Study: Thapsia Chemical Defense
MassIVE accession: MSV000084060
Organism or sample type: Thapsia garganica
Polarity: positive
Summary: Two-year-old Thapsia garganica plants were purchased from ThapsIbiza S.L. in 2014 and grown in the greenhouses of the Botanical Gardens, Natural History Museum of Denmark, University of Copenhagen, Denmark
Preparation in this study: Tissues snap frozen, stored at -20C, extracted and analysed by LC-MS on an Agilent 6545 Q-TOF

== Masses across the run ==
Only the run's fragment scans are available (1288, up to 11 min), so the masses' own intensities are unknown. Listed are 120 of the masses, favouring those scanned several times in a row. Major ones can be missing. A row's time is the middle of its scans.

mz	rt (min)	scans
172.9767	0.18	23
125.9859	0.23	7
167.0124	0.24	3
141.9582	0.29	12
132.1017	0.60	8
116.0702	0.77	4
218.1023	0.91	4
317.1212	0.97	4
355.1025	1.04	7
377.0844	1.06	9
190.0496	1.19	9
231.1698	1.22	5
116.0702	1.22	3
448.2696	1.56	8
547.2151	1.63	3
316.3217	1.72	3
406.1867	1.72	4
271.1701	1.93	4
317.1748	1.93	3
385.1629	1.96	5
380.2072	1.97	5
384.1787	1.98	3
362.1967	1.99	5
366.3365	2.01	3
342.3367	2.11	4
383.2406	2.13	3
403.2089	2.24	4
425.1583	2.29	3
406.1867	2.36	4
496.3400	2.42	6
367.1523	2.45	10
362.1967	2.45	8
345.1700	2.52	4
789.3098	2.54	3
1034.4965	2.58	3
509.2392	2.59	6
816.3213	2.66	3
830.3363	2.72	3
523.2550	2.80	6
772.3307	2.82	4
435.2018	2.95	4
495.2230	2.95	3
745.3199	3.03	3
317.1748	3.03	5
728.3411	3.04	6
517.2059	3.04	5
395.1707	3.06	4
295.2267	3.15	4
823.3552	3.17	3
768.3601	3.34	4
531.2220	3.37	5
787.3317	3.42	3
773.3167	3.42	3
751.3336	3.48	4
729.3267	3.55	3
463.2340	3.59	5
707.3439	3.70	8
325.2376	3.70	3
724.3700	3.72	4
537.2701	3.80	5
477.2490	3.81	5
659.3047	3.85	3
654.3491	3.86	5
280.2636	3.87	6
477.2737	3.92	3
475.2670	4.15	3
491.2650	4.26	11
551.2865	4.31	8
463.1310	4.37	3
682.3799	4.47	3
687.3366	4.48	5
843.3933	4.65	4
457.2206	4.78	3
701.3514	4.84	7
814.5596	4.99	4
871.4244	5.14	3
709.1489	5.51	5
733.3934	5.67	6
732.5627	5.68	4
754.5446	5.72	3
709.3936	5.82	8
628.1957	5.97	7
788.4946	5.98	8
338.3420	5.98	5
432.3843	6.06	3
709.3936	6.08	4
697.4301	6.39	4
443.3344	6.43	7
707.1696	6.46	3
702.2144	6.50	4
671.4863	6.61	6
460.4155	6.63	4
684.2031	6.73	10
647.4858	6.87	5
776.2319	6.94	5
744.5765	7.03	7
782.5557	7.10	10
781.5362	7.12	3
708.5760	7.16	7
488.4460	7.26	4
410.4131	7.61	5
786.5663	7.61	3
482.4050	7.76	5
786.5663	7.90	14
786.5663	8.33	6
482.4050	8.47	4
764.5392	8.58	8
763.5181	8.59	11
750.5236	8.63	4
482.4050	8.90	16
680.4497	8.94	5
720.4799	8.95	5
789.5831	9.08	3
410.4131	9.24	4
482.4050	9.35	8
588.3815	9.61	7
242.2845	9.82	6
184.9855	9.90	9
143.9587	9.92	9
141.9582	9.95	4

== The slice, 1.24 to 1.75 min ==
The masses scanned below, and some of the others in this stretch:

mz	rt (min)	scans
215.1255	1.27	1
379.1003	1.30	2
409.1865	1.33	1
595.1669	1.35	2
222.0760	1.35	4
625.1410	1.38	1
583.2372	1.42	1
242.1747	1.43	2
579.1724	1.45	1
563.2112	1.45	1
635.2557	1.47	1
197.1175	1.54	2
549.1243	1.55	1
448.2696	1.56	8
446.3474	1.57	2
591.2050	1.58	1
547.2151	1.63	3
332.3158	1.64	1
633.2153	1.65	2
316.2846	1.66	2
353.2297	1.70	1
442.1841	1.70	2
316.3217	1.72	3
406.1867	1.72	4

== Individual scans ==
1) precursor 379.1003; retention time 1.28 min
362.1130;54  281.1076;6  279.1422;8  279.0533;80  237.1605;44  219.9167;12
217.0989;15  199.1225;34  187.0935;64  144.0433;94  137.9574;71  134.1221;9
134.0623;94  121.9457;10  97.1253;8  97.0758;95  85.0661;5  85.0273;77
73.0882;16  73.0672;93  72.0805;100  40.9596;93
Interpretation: Ion formula probably C16H20NaO9+. This scan alone may not settle the call. Some main peaks are unassigned, so the spectrum may be mixed.

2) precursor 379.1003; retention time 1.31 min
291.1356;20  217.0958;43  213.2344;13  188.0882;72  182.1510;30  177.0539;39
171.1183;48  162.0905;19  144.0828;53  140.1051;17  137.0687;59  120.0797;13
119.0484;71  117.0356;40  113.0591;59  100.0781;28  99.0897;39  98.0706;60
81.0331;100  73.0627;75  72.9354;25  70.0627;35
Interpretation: Small ions: 120.0797 C8H10N+.

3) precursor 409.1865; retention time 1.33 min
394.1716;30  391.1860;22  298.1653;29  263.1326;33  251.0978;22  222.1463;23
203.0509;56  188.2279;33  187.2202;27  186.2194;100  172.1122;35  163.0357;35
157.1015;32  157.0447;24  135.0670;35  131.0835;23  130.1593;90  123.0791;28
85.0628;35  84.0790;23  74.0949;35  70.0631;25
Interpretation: Small ions: 172.1122 C12H14N+, 157.1015 C12H13+, 130.1593 C8H20N+.

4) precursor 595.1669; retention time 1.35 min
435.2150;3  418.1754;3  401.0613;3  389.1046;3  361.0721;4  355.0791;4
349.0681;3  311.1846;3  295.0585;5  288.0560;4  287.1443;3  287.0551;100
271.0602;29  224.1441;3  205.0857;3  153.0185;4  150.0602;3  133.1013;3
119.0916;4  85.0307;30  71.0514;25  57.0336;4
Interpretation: Ion formula C27H31O15+; adduct and structure open. (p = 1.00).
Assigned peaks: 57.0336: C3H5O+ | 271.0602: C15H11O5+ | 287.0551: C15H11O6+ | 295.0585: C17H11O5+

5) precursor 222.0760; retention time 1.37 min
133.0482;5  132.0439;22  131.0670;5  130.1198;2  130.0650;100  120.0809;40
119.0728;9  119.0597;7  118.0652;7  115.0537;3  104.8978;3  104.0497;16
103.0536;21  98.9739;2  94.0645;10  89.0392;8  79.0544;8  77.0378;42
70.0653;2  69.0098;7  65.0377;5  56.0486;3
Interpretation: Likely formula C11H11NO4 ([M+H]+, ion C11H12NO4+). (p = 0.96).
Assigned peaks: 65.0377: C5H5+ | 77.0378: C6H5+ | 79.0544: C6H7+ | 89.0392: C7H5+ | 94.0645: C6H8N+ | 103.0536: C8H7+ | 104.0497: C7H6N+ | 118.0652: C8H8N+ | 120.0809: C8H10N+ | 130.0650: C9H8N+ | 132.0439: C8H6NO+
Chance of each structure for C11H11NO4 [M+H]+: 1,2,3,4-tetrahydroquinoline-2,4-dicarboxylic acid, O=C(O)C1CC(C(=O)O)c2ccccc2N1 (0.06) | O=C(O)C(O)CC1C(=O)Nc2ccccc21 (in silico) (0.04) | none of these (0.90)

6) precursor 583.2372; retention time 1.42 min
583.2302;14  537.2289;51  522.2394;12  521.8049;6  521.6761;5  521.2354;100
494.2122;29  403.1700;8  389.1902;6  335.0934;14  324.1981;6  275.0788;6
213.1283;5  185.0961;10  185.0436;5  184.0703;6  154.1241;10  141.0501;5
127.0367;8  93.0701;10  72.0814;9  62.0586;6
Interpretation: Mass differences fit CH2O2 to 537.2289. Small ions: 93.0701 C7H9+, 72.0814 C4H10N+.

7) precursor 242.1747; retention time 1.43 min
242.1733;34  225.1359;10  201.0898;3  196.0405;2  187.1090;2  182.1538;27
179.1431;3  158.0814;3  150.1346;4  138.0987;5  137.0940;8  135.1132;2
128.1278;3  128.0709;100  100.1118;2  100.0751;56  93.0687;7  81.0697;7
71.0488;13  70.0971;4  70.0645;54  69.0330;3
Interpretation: Likely formula C13H23NO3 ([M+H]+, ion C13H24NO3+). (p = 0.93).
Assigned peaks: 70.0645: C4H8N+ | 71.0488: C4H7O+ | 81.0697: C6H9+ | 93.0687: C7H9+ | 100.0751: C5H10NO+ | 128.0709: C6H10NO2+ | 182.1538: C11H20NO+ | 242.1733: precursor

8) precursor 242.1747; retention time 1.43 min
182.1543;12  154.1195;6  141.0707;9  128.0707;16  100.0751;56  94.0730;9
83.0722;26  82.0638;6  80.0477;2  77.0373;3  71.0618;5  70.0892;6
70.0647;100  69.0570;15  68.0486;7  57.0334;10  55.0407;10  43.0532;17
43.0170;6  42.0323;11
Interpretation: Likely formula C13H23NO3 ([M+H]+, ion C13H24NO3+). (p = 0.85).
Assigned peaks: 43.0170: C2H3O+ | 43.0532: C3H7+ | 57.0334: C3H5O+ | 68.0486: C4H6N+ | 70.0647: C4H8N+ | 82.0638: C5H8N+ | 100.0751: C5H10NO+ | 128.0707: C6H10NO2+ | 182.1543: C11H20NO+

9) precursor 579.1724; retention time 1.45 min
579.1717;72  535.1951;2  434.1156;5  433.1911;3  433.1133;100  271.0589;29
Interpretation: Likely Isorhoifolin, CC1OC(OCC2OC(Oc3cc(O)c4c(=O)cc(-c5ccc(O)cc5)oc4c3)C(O)C(O)C2O)C(O)C(O)C1O or a close isomer (C27H30O14, [M+H]+). (p = 0.72).
Assigned peaks: 271.0589: C15H11O5+ | 433.1133: C21H21O10+ | 579.1717: precursor
Chance of each structure for C27H30O14 [M+H]+: Isorhoifolin, CC1OC(OCC2OC(Oc3cc(O)c4c(=O)cc(-c5ccc(O)cc5)oc4c3)C(O)C(O)C2O)C(O)C(O)C1O (0.11) | Spherobioside, CC1OC(OCC2OC(Oc3cc(O)c4c(=O)c(-c5ccc(O)cc5)coc4c3)C(O)C(O)C2O)C(O)C(O)C1O (0.05) | CC1OC(OC2C(Oc3ccc(-c4coc5cc(O)cc(O)c5c4=O)cc3)OC(CO)C(O)C2O)C(O)C(O)C1O (0.03) | none of these (0.81)

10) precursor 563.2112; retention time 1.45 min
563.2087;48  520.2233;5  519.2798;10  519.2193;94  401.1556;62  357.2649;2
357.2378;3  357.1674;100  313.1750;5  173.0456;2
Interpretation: Ion formula probably C26H36NaO12+. This scan alone may not settle the call. (p = 0.77).
Assigned peaks: 313.1750: C18H26NaO3+ | 401.1556: C20H26NaO7+ | 519.2193: C25H36NaO10+ | 563.2087: precursor

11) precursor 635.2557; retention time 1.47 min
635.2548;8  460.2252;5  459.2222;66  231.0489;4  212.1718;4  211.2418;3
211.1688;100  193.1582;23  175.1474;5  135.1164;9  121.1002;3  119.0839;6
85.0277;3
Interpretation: Likely formula C28H42O16 ([M+H]+, ion C28H43O16+). (p = 0.76).
Assigned peaks: 119.0839: C9H11+ | 135.1164: C10H15+ | 175.1474: C13H19+ | 193.1582: C13H21O+ | 211.1688: C13H23O2+ | 231.0489: C9H11O7+ | 459.2222: C22H35O10+ | 635.2548: precursor

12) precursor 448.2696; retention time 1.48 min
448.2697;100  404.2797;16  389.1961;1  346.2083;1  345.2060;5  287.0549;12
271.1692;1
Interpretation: Ion formula probably C25H38NO6+. This scan alone may not settle the call. (p = 0.76).
Assigned peaks: 345.2060: C21H29O4+ | 389.1961: C22H29O6+ | 404.2797: C24H38NO4+ | 448.2697: precursor

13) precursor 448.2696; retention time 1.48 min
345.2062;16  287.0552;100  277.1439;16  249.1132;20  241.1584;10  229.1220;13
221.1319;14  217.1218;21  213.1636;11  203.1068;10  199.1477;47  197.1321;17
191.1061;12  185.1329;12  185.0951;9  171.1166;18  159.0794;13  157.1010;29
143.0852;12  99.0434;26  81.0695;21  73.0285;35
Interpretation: Ion formula probably C25H38NO6+. This scan alone may not settle the call. (p = 0.75).
Assigned peaks: 73.0285: C3H5O2+ | 81.0695: C6H9+ | 99.0434: C5H7O2+ | 143.0852: C11H11+ | 157.1010: C12H13+ | 159.0794: C11H11O+ | 171.1166: C13H15+ | 185.0951: C13H13O+ | 185.1329: C14H17+ | 191.1061: C12H15O2+ | 197.1321: C15H17+ | 199.1477: C15H19+ | 203.1068: C13H15O2+ | 213.1636: C16H21+ | 217.1218: C14H17O2+ | 221.1319: C17H17+ | 229.1220: C15H17O2+ | 241.1584: C17H21O+ | 277.1439: C16H21O4+ | 345.2062: C21H29O4+

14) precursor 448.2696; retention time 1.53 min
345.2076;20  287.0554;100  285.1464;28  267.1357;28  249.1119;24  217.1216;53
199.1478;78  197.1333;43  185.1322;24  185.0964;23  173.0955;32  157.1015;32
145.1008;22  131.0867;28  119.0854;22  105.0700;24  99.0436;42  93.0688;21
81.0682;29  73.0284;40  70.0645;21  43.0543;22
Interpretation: Ion formula probably C25H38NO6+. This scan alone may not settle the call. (p = 0.76).
Assigned peaks: 43.0543: C3H7+ | 70.0645: C4H8N+ | 73.0284: C3H5O2+ | 93.0688: C7H9+ | 99.0436: C5H7O2+ | 105.0700: C8H9+ | 119.0854: C9H11+ | 145.1008: C11H13+ | 173.0955: C12H13O+ | 185.0964: C13H13O+ | 185.1322: C14H17+ | 199.1478: C15H19+ | 217.1216: C14H17O2+ | 249.1119: C14H17O4+ | 285.1464: C18H21O3+ | 345.2076: C24H27NO+•

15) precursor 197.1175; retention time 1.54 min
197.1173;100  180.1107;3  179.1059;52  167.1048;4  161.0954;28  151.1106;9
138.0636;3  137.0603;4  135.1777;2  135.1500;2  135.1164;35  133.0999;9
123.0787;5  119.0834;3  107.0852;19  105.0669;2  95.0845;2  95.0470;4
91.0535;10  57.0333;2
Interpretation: Putatively Loliolide (C11H16O3, [M+H]+): CC1(C)CC(O)CC2(C)OC(=O)C=C12. Compound class: Organoheterocyclic compounds > Benzofurans.
Assigned peaks: 91.0535: C7H7+ | 95.0845: C7H11+ | 107.0852: C8H11+ | 133.0999: C10H13+ | 135.1164: C10H15+ | 151.1106: C10H15O+ | 161.0954: C11H13O+ | 179.1059: C11H15O2+ | 197.1173: precursor

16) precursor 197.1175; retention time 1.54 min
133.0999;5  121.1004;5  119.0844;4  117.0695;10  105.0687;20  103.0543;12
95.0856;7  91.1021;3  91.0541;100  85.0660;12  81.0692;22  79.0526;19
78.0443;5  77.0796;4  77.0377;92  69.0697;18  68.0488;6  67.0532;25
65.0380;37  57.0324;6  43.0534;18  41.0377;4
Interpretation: Likely formula C11H16O3 ([M+H]+, ion C11H17O3+). (p = 0.95).
Assigned peaks: 43.0534: C3H7+ | 57.0324: C3H5O+ | 65.0380: C5H5+ | 67.0532: C5H7+ | 69.0697: C5H9+ | 77.0377: C6H5+ | 81.0692: C6H9+ | 91.0541: C7H7+ | 95.0856: C7H11+ | 103.0543: C8H7+ | 105.0687: C8H9+ | 117.0695: C9H9+ | 119.0844: C9H11+ | 121.1004: C9H13+ | 133.0999: C10H13+
Chance of each structure for C11H16O3 [M+H]+: Loliolide, CC1(C)CC(O)CC2(C)OC(=O)C=C12 (0.30) | none of these (0.70)

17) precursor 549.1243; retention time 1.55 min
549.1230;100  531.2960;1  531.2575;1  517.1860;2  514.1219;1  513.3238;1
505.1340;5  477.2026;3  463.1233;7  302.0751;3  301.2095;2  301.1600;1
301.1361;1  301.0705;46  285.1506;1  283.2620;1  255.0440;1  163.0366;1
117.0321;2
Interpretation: Likely Chrysoeriol 7-O-(6''-malonyl-glucoside), COc1cc(-c2cc(=O)c3c(O)cc(OC4OC(COC(=O)CC(=O)O)C(O)C(O)C4O)cc3o2)ccc1O or a close isomer (C25H24O14, [M+H]+). (p = 0.74).
Assigned peaks: 117.0321: C8H5O+ | 301.0705: C16H13O6+ | 463.1233: C22H23O11+ | 505.1340: C24H25O12+ | 549.1230: precursor

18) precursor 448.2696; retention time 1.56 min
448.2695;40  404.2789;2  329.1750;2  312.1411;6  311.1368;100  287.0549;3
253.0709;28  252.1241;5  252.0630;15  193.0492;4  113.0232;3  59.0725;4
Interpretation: Ion formula probably C25H38NO6+. (p = 0.51).
Assigned peaks: 193.0492: C10H9O4+ | 252.0630: C12H12O6+• | 253.0709: C12H13O6+ | 311.1368: C15H21NO6+• | 448.2695: precursor

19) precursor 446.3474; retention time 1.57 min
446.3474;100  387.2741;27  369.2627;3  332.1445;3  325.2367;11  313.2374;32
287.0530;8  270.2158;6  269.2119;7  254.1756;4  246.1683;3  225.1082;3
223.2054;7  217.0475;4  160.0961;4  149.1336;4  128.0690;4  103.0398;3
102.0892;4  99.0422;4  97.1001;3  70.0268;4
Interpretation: Ion formula probably C24H48NO6+. This scan alone may not settle the call. (p = 0.83).
Assigned peaks: 97.1001: C7H13+ | 128.0690: C6H10NO2+ | 160.0961: C7H14NO3+ | 223.2054: C15H27O+ | 246.1683: C12H24NO4+ | 313.2374: C18H33O4+ | 369.2627: C21H37O5+ | 387.2741: C21H39O6+ | 446.3474: precursor
Chance of each structure for C24H44O6 [M+NH4]+: Sorbitan monooleate, CCCCCCCCC=CCCCCCCCC(=O)OCC(O)C1OCC(O)C1O (0.18) | none of these (0.82)

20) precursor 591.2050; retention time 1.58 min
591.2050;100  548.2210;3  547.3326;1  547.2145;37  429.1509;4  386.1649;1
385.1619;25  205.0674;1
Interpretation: Ion formula probably C27H36NaO13+. This ion alone may not settle the call. (p = 0.67).
Assigned peaks: 429.1509: C21H26NaO8+ | 547.2145: C26H36NaO11+ | 591.2050: precursor

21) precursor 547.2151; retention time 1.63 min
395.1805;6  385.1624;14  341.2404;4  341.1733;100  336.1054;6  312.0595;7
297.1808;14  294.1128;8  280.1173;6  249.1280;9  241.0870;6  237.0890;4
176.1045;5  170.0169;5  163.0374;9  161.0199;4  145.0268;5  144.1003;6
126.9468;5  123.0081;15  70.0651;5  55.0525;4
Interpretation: Likely formula C26H36O11 ([M+Na]+, ion C26H36NaO11+). This scan alone may not settle the call. (p = 0.75).
Assigned peaks: 145.0268: C9H5O2+ | 161.0199: C7H6NaO3+ | 163.0374: C9H7O3+ | 297.1808: C18H26NaO2+ | 341.1733: C21H25O4+ | 395.1805: C22H28NaO5+

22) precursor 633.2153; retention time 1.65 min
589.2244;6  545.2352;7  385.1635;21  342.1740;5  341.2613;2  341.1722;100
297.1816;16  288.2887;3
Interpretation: Likely formula C29H38O14 ([M+Na]+, ion C29H38NaO14+). This scan alone may not settle the call. (p = 0.83).
Assigned peaks: 385.1635: C22H25O6+ | 589.2244: C28H38NaO12+

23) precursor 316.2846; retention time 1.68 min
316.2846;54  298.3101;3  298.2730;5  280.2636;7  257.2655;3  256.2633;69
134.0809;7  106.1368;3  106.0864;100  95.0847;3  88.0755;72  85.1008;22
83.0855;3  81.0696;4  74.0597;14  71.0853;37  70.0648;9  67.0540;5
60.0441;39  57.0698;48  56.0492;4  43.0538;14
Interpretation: Ion formula C18H38NO3+; adduct and structure open. (p = 1.00).
Assigned peaks: 43.0538: C3H7+ | 57.0698: C4H9+ | 60.0441: C2H6NO+ | 67.0540: C5H7+ | 70.0648: C4H8N+ | 71.0853: C5H11+ | 74.0597: C3H8NO+ | 85.1008: C6H13+ | 88.0755: C4H10NO+ | 106.0864: C4H12NO2+ | 134.0809: C5H12NO3+ | 256.2633: C16H34NO+ | 280.2636: C18H34NO+ | 298.2730: C18H36NO2+ | 316.2846: precursor
Chance of each structure for C18H37NO3 [M+H]+: N,N-bis(2-hydroxyethyl)tetradecanamide, CCCCCCCCCCCCCC(=O)N(CCO)CCO (0.25) | none of these (0.75)

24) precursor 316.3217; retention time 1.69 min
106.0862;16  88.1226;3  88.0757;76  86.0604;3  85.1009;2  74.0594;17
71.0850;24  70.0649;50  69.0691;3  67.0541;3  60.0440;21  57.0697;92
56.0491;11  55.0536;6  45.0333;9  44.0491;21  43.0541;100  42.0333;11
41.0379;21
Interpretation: Likely formula C19H41NO2 ([M+H]+, ion C19H42NO2+). (p = 0.94). Class: Organonitrogen compounds.
Assigned peaks: 41.0379: C3H5+ | 42.0333: C2H4N+ | 43.0541: C3H7+ | 44.0491: C2H6N+ | 45.0333: C2H5O+ | 55.0536: C4H7+ | 56.0491: C3H6N+ | 57.0697: C4H9+ | 60.0440: C2H6NO+ | 70.0649: C4H8N+ | 71.0850: C5H11+ | 74.0594: C3H8NO+ | 88.0757: C4H10NO+ | 106.0862: C4H12NO2+
Chance of each structure for C19H41NO2 [M+H]+: 2-[2-hydroxyethyl(pentadecyl)amino]ethanol, CCCCCCCCCCCCCCCN(CCO)CCO (0.44) | 2-[2-hydroxyethyl(13-methyltetradecyl)amino]ethanol, CC(C)CCCCCCCCCCCCN(CCO)CCO (0.04) | none of these (0.52)

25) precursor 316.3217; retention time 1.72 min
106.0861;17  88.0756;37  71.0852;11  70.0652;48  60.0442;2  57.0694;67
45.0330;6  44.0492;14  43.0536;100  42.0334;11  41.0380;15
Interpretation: Likely formula C19H41NO2 ([M+H]+, ion C19H42NO2+). (p = 0.94). Class: Organonitrogen compounds.
Assigned peaks: 41.0380: C3H5+ | 42.0334: C2H4N+ | 43.0536: C3H7+ | 44.0492: C2H6N+ | 45.0330: C2H5O+ | 57.0694: C4H9+ | 70.0652: C4H8N+ | 71.0852: C5H11+ | 88.0756: C4H10NO+ | 106.0861: C4H12NO2+
Chance of each structure for C19H41NO2 [M+H]+: 2-[2-hydroxyethyl(pentadecyl)amino]ethanol, CCCCCCCCCCCCCCCN(CCO)CCO (0.44) | 2-[2-hydroxyethyl(13-methyltetradecyl)amino]ethanol, CC(C)CCCCCCCCCCCCN(CCO)CCO (0.04) | none of these (0.52)

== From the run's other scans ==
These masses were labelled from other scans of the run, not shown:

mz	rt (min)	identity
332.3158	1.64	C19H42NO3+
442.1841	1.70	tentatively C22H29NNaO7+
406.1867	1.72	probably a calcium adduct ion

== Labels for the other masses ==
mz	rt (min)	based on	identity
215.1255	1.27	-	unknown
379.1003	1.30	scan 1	tentatively C16H20NaO9+ (the spectrum may be mixed)
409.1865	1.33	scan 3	unknown
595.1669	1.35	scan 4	C27H31O15+
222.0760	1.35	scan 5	probably C11H11NO4 [M+H]+
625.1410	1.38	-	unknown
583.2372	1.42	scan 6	unknown
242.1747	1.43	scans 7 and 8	probably C13H23NO3 [M+H]+
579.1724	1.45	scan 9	likely Isorhoifolin or an isomer, C27H30O14 [M+H]+
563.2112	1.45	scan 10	tentatively C26H36NaO12+
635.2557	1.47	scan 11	probably C28H42O16 [M+H]+
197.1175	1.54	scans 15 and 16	putatively Loliolide, C11H16O3 [M+H]+
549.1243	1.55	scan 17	likely Chrysoeriol 7-O-(6''-malonyl-glucoside) or an isomer, C25H24O14 [M+H]+
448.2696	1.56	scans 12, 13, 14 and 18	tentatively C25H38NO6+
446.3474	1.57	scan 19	tentatively C24H48NO6+
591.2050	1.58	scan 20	tentatively C27H36NaO13+
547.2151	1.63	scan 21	probably C26H36O11 [M+Na]+
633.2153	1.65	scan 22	probably C29H38O14 [M+Na]+
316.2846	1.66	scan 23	C18H38NO3+
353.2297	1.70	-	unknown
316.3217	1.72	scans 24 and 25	probably C19H41NO2 [M+H]+